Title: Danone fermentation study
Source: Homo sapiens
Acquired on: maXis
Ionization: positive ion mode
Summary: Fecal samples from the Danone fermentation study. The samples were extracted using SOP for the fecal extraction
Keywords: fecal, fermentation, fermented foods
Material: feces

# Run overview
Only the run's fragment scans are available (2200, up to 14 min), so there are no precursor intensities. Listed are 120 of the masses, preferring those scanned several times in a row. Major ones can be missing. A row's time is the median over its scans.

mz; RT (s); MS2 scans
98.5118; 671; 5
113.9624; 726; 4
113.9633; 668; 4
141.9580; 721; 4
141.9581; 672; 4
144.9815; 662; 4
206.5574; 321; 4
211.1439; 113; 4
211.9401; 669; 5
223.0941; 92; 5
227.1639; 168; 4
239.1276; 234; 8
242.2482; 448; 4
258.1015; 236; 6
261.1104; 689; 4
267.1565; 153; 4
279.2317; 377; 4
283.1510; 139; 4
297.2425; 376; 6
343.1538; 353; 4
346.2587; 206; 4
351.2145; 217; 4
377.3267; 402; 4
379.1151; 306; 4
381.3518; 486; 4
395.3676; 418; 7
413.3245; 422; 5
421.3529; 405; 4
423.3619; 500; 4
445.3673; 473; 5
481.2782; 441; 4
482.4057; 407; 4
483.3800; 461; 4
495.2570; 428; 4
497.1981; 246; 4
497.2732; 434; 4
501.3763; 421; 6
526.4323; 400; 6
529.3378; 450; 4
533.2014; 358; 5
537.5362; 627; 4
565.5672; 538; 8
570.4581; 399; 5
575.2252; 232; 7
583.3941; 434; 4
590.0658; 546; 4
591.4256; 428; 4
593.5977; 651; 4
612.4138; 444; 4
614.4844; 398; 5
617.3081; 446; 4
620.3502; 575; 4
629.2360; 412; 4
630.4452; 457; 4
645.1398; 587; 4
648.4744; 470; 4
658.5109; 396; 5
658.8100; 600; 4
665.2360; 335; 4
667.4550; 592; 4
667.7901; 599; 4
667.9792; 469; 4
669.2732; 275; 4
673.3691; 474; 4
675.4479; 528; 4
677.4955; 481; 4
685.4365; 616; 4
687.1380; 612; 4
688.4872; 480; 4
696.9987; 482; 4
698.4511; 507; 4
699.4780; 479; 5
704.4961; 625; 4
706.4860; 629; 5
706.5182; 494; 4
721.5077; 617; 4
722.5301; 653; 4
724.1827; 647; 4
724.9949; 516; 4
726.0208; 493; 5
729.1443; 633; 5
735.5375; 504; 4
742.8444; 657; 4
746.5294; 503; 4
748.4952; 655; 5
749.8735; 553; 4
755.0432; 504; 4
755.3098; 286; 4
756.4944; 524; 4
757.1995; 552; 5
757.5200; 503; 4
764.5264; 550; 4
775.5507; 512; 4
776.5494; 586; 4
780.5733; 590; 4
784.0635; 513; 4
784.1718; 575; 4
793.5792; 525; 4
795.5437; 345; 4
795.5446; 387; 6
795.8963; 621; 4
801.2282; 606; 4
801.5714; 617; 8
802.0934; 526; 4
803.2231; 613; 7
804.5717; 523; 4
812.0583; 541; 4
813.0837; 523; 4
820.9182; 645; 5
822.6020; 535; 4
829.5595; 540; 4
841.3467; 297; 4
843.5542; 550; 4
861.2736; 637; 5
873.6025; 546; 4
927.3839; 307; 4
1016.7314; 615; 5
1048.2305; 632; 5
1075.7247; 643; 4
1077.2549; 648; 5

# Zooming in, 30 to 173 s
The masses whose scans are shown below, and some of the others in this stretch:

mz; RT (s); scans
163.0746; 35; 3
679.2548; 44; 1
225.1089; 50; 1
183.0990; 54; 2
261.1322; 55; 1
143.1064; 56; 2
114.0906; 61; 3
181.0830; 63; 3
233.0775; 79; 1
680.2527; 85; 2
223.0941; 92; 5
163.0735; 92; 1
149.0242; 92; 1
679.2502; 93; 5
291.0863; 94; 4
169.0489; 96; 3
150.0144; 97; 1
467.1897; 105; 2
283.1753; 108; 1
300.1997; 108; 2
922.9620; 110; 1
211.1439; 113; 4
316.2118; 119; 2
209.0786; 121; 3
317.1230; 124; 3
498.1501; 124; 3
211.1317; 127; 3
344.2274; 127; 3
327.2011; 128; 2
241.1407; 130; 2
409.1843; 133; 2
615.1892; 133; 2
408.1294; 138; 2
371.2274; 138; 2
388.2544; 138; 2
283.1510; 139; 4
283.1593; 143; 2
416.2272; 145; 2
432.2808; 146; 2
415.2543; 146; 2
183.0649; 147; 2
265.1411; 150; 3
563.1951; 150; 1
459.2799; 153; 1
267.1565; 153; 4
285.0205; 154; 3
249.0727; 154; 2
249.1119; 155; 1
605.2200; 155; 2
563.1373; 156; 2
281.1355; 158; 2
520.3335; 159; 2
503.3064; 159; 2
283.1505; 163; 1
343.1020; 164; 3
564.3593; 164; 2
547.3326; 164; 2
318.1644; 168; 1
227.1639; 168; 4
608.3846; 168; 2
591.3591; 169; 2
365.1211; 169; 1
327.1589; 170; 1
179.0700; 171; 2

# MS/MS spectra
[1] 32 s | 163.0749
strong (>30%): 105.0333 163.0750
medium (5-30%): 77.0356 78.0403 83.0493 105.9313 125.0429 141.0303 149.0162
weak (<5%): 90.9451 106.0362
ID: Likely formula C10H10O2 ([M+H]+, ion C10H11O2+). Estimated probability 0.96.
Candidates for C10H10O2 [M+H]+, with the chance of each:
- Benzoylacetone, CC(=O)CC(=O)c1ccccc1: 44%
- [6-(2-methoxyethenyl)cyclohexa-2,4-dien-1-ylidene]methanone, COC=CC1C=CC=CC1=C=O: 10%
- 3-methyl-2,4-benzodioxepine, CC1OC=c2ccccc2=CO1: 5%
- Allyl benzoate, C=CCOC(=O)c1ccccc1: 5%
- something else: 36%
Peaks:
- 163.0750 C10H11O2+ (precursor)
- 105.0333 C7H5O+
- 83.0493 C5H7O+

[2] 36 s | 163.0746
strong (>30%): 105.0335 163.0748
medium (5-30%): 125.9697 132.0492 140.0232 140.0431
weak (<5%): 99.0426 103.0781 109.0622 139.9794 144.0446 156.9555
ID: Composition C10H11O2+; not identified further. This scan alone may not settle the call. Estimated probability 0.95.
Candidates for C10H10O2 [M+H]+, with the chance of each:
- Allyl benzoate, C=CCOC(=O)c1ccccc1: 43%
- Benzoylacetone, CC(=O)CC(=O)c1ccccc1: 16%
- something else: 41%
Peaks:
- 163.0748 C10H11O2+ (precursor)
- 105.0335 C7H5O+

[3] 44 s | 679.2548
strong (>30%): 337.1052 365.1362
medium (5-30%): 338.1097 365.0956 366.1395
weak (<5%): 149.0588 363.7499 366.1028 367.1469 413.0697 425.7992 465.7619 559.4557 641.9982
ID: Ranked ion formulas (unconfirmed): C40H39O10+, score 0.40.

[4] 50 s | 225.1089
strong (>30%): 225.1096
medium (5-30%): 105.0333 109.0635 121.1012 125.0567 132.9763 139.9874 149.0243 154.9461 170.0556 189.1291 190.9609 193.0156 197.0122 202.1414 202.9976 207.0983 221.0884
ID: Neutral losses: H2O to 207.0983. Low-mass fragments fit 170.0556 C6H8N3O3+.

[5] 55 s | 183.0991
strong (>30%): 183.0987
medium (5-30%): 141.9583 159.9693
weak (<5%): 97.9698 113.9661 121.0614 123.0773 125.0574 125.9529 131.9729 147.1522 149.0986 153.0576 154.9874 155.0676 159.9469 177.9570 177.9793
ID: Reads as inorganic or metal-containing ion. This scan alone may not settle the call. Estimated probability 0.78.

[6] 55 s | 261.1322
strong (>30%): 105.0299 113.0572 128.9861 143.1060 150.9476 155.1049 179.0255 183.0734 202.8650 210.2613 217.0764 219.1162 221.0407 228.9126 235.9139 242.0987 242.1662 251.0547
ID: Best ion formula, uncertain: C10H22NaO6+. This ion alone may not settle the call.

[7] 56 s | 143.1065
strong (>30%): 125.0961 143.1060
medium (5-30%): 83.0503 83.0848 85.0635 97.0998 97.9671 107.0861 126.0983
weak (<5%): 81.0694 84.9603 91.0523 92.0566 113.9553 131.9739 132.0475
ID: Likely formula C8H14O2 ([M+H]+, ion C8H15O2+). This scan alone may not settle the call. Estimated probability 0.74.
Peaks:
- 143.1060 C8H15O2+ (precursor)
- 125.0961 C8H13O+
- 107.0861 C8H11+
- 83.0848 C6H11+
- 81.0694 C6H9+

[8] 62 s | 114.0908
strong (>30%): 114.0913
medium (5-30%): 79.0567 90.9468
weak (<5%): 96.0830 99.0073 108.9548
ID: Composition C6H12NO+; not identified further. This scan alone may not settle the call.

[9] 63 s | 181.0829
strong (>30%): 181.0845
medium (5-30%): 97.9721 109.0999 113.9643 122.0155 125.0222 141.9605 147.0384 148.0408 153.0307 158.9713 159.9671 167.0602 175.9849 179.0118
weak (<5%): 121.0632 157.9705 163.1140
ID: Reads as inorganic or metal-containing ion. This scan alone may not settle the call. Estimated probability 0.75.

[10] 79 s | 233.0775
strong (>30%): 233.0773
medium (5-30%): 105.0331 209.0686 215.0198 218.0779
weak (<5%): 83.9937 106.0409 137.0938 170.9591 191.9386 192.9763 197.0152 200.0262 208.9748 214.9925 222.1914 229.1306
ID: Best ion formula, uncertain: C11H14NaO4+. This scan alone may not settle the call.

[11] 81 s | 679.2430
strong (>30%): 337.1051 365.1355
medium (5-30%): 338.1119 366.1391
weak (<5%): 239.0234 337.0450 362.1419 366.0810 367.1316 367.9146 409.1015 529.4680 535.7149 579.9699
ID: Likely formula C35H34N8O5S ([M+H]+, ion C35H35N8O5S+). This scan alone may not settle the call. Estimated probability 0.73.
Candidates for C35H34N8O5S [M+H]+, with the chance of each:
- [C-]#[N+]C(=Cc1cc2c(s1)-c1ccc(N(C)CCOC(=O)NCc3ccc(COc4nc(N)nc5nc[nH]c45)cc3)cc1C2(C)C)C(=O)OC: 22%
- COC(=O)C(C#N)=Cc1cc2c(s1)-c1ccc(N(C)CCOC(=O)NCc3ccc(COc4nc(N)nc5nc[nH]c45)cc3)cc1C2(C)C: 8%
- something else: 70%

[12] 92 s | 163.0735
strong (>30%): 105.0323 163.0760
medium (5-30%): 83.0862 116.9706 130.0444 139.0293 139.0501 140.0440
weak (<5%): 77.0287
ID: Low-mass fragments fit 83.0862 C6H11+.

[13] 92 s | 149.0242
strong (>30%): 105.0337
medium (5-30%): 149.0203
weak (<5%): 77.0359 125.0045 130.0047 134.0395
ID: Best ion formula, uncertain: C8H5O3+. This scan alone may not settle the call. Estimated probability 0.54.
Peaks:
- 105.0337 C7H5O+

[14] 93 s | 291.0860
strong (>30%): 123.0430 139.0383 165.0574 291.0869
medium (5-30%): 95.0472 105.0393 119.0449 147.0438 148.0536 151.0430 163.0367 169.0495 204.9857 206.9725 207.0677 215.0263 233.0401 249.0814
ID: Tentatively epicatechin, Oc1cc(O)c2c(c1)OC(c1ccc(O)c(O)c1)C(O)C2 or a related isomer (C15H14O6, [M+H]+). This scan alone may not settle the call. Estimated probability 0.51.
Candidates for C15H14O6 [M+H]+, with the chance of each:
- epicatechin, Oc1cc(O)c2c(c1)OC(c1ccc(O)c(O)c1)C(O)C2: 19%
- something else: 81%
Peaks:
- 291.0869 C15H15O6+ (precursor)
- 169.0495 C8H9O4+
- 147.0438 C9H7O2+
- 139.0383 C7H7O3+
- 123.0430 C7H7O2+

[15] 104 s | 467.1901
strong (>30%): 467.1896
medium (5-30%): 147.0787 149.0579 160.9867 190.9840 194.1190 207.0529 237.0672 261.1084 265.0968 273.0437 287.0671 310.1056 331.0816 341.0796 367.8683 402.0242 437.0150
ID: Best ion formula, uncertain: C21H32NaO10+. This scan alone may not settle the call.

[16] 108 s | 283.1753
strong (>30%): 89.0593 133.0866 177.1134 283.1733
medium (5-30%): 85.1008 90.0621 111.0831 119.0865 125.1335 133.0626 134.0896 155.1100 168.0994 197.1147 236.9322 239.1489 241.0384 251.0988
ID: Tentatively Hexaethylene glycol, OCCOCCOCCOCCOCCOCCO (C12H26O7, [M+H]+). Estimated probability 0.58. Likely class: Organooxygen compounds.
Candidates for C12H26O7 [M+H]+, with the chance of each:
- Hexaethylene glycol, OCCOCCOCCOCCOCCOCCO: 58%
- something else: 42%
Peaks:
- 283.1733 C12H27O7+ (precursor)
- 239.1489 C10H23O6+
- 133.0866 C6H13O3+
- 89.0593 C4H9O2+
- 85.1008 C6H13+

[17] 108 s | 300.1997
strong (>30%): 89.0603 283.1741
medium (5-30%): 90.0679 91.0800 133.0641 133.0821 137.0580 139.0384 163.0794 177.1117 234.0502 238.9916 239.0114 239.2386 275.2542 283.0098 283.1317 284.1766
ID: Tentatively Hexaethylene glycol, OCCOCCOCCOCCOCCOCCO (C12H26O7, [M+NH4]+). This scan alone may not settle the call. Estimated probability 0.53.
Candidates for C12H26O7 [M+NH4]+, with the chance of each:
- Hexaethylene glycol, OCCOCCOCCOCCOCCOCCO: 53%
- something else: 47%
Peaks:
- 283.1741 C12H27O7+
- 139.0384 C7H7O3+
- 133.0641 C9H9O+
- 89.0603 C4H9O2+

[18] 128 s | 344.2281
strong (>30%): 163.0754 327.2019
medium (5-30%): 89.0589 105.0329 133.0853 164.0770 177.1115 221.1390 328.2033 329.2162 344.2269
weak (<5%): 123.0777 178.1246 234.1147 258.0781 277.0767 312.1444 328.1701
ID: Best structure, with high confidence: heptaethylene glycol, OCCOCCOCCOCCOCCOCCOCCO (C14H30O8, [M+NH4]+). Estimated probability 0.91. Likely class: Organooxygen compounds.
Candidates for C14H30O8 [M+NH4]+, with the chance of each:
- heptaethylene glycol, OCCOCCOCCOCCOCCOCCOCCO: 91%
- something else: 9%
Peaks:
- 344.2269 C14H34NO8+ (precursor)
- 327.2019 C14H31O8+
- 177.1115 C8H17O4+ (*CCOCCOCCOCCO)
- 163.0754 C10H11O2+
- 133.0853 C6H13O3+ (*CCOCCOCCO)
- 105.0329 C7H5O+
- 89.0589 C4H9O2+ (*CCOCCO)

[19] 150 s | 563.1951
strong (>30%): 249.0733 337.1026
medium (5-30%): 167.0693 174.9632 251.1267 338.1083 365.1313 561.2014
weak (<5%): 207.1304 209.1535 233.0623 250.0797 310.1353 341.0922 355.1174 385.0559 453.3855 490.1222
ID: Ranked ion formulas (unconfirmed): C18H36N4O14P+, score 0.08.

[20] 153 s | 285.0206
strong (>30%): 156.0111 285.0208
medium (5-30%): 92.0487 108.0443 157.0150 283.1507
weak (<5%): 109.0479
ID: Best structure, with high confidence: Sulfachloropyridazine, Nc1ccc(S(=O)(=O)Nc2ccc(Cl)nn2)cc1 (C10H9ClN4O2S, [M+H]+). Estimated probability 0.91. Likely class: Benzene and substituted derivatives.
Candidates for C10H9ClN4O2S [M+H]+, with the chance of each:
- Sulfachloropyridazine, Nc1ccc(S(=O)(=O)Nc2ccc(Cl)nn2)cc1: 91%
- Sulfaclozine, Nc1ccc(S(=O)(=O)Nc2cncc(Cl)n2)cc1: 4%
- something else: 5%
Peaks:
- 285.0208 C10H10ClN4O2S+ (precursor)
- 156.0111 C6H6NO2S+ (*S(=O)(=O)c1ccc(N)cc1)
- 108.0443 C6H6NO+
- 92.0487 C6H6N+ (*c1ccc(N)cc1)

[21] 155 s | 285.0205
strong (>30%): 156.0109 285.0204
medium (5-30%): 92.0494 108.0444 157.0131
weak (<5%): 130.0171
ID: [M+H]+ of Sulfachloropyridazine (C10H9ClN4O2S); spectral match. Nc1ccc(S(=O)(=O)Nc2ccc(Cl)nn2)cc1 Could also be Sulfaclozine (Nc1ccc(S(=O)(=O)Nc2cncc(Cl)n2)cc1). (Benzene and substituted derivatives).
Peaks:
- 285.0204 C10H10ClN4O2S+ (precursor)
- 156.0109 C6H6NO2S+
- 130.0171 C4H5ClN3+
- 108.0444 C6H6NO+
- 92.0494 C6H6N+

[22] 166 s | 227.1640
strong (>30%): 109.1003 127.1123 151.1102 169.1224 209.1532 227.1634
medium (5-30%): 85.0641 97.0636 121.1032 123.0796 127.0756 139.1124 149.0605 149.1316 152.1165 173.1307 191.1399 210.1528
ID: Likely formula C13H22O3 ([M+H]+, ion C13H23O3+). Estimated probability 0.92.
Peaks:
- 227.1634 C13H23O3+ (precursor)
- 209.1532 C13H21O2+
- 169.1224 C10H17O2+
- 149.1316 C11H17+
- 139.1124 C9H15O+
- 127.1123 C8H15O+
- 127.0756 C7H11O2+
- 123.0796 C8H11O+
- 109.1003 C8H13+
- 85.0641 C5H9O+

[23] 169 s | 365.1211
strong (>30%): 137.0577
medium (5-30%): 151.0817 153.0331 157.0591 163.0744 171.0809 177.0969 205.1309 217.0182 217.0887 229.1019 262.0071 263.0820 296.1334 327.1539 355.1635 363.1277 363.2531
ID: Best ion formula, uncertain: C16H22NaO8+.

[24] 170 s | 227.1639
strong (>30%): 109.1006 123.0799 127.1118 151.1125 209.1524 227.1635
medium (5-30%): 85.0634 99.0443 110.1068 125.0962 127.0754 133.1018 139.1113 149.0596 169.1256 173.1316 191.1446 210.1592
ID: Composition C13H23O3+; not identified further. Estimated probability 1.00.
Peaks:
- 227.1635 C13H23O3+ (precursor)
- 209.1524 C13H21O2+
- 173.1316 C13H17+
- 151.1125 C10H15O+
- 139.1113 C9H15O+
- 133.1018 C10H13+
- 127.1118 C8H15O+
- 127.0754 C7H11O2+
- 125.0962 C8H13O+
- 123.0799 C8H11O+
- 109.1006 C8H13+
- 99.0443 C5H7O2+

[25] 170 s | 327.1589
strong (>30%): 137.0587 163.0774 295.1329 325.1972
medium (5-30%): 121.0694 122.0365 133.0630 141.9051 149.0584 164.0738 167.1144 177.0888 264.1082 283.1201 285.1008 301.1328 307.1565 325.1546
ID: Neutral losses: CH4O to 295.1329.

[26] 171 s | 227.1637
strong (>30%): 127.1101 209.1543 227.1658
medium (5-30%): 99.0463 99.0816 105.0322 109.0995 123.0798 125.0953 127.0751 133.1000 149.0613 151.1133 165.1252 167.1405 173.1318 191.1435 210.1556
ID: Likely formula C13H22O3 ([M+H]+, ion C13H23O3+). This scan alone may not settle the call. Estimated probability 0.90.
Peaks:
- 227.1658 C13H23O3+ (precursor)
- 209.1543 C13H21O2+
- 191.1435 C13H19O+
- 173.1318 C13H17+
- 133.1000 C10H13+
- 127.0751 C7H11O2+
- 125.0953 C8H13O+
- 123.0798 C8H11O+

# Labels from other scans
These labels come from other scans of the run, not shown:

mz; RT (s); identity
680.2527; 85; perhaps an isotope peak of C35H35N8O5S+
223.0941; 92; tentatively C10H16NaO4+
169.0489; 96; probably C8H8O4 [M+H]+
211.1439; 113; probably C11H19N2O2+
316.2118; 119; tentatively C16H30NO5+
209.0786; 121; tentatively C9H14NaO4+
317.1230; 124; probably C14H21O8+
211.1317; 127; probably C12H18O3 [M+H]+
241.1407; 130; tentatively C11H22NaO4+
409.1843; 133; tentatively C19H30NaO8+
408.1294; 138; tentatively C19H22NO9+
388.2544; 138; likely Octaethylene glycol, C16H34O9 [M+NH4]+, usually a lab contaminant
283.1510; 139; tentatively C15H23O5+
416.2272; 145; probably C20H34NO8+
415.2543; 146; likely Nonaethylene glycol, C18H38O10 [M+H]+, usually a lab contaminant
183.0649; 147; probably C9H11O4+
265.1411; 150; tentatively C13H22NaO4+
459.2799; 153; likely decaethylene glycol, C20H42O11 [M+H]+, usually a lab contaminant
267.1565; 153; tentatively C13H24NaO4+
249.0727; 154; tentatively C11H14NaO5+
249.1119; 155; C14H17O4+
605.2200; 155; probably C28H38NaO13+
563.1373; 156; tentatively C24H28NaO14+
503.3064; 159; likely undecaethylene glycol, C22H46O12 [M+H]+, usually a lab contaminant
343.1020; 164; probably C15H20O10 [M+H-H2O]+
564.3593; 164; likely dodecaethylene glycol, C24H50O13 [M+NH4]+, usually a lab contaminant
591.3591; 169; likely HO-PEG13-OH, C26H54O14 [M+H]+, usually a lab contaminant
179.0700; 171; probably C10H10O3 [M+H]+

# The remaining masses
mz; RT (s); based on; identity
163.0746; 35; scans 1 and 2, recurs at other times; probably C10H10O2 [M+H]+ (perhaps background, or a peak's tail)
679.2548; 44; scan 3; unknown
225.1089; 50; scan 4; unknown
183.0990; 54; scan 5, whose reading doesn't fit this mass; unknown
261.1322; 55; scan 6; tentatively C10H22NaO6+
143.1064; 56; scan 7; probably C8H14O2 [M+H]+
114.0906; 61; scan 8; probably C6H12NO+
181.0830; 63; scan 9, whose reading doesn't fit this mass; unknown
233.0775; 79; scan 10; tentatively C11H14NaO4+
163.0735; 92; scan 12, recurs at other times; unknown (perhaps background, or a peak's tail)
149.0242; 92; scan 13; tentatively C8H5O3+
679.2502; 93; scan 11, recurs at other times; probably C35H34N8O5S [M+H]+ (perhaps background, or a peak's tail)
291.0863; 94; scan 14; tentatively epicatechin or an isomer, C15H14O6 [M+H]+
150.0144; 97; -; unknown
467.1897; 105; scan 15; tentatively C21H32NaO10+
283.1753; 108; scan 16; tentatively Hexaethylene glycol, C12H26O7 [M+H]+, usually a lab contaminant
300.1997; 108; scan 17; tentatively Hexaethylene glycol, C12H26O7 [M+NH4]+, usually a lab contaminant
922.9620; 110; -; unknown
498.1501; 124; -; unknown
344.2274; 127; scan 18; heptaethylene glycol, C14H30O8 [M+NH4]+, usually a lab contaminant
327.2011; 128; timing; probably [M+H]+ of the molecule that gives 344.2274 (heptaethylene glycol), usually a lab contaminant
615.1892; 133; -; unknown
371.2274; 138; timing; probably [M+H]+ of the molecule that gives 388.2544 (likely Octaethylene glycol), usually a lab contaminant
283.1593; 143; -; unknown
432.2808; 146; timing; probably [M+NH4]+ of the molecule that gives 415.2543 (likely Nonaethylene glycol), usually a lab contaminant
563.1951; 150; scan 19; unknown
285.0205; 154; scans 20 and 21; Sulfachloropyridazine, C10H9ClN4O2S [M+H]+, often an added standard
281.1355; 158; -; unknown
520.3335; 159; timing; probably [M+NH4]+ of the molecule that gives 503.3064 (likely undecaethylene glycol), usually a lab contaminant
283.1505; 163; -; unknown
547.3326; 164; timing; probably [M+H]+ of the molecule that gives 564.3593 (likely dodecaethylene glycol), usually a lab contaminant
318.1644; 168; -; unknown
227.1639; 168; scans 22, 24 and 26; probably C13H22O3 [M+H]+
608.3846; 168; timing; probably [M+NH4]+ of the molecule that gives 591.3591 (likely HO-PEG13-OH), usually a lab contaminant
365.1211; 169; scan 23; tentatively C16H22NaO8+
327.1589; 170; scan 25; unknown

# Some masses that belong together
- At 127 s, 2 masses probably come from one molecule, heptaethylene glycol (C14H30O8), usually a lab contaminant: 344.2274 [M+NH4]+ and 327.2011 [M+H]+.
- At 138 s, 2 masses probably come from one molecule, likely Octaethylene glycol (C16H34O9), usually a lab contaminant: 388.2544 [M+NH4]+ and 371.2274 [M+H]+.
- At 146 s, 2 masses probably come from one molecule, likely Nonaethylene glycol (C18H38O10), usually a lab contaminant: 415.2543 [M+H]+ and 432.2808 [M+NH4]+.
- At 159 s, 2 masses probably come from one molecule, likely undecaethylene glycol (C22H46O12), usually a lab contaminant: 503.3064 [M+H]+ and 520.3335 [M+NH4]+.
- At 164 s, 2 masses probably come from one molecule, likely dodecaethylene glycol (C24H50O13), usually a lab contaminant: 564.3593 [M+NH4]+ and 547.3326 [M+H]+.
- At 169 s, 2 masses probably come from one molecule, likely HO-PEG13-OH (C26H54O14), usually a lab contaminant: 591.3591 [M+H]+ and 608.3846 [M+NH4]+.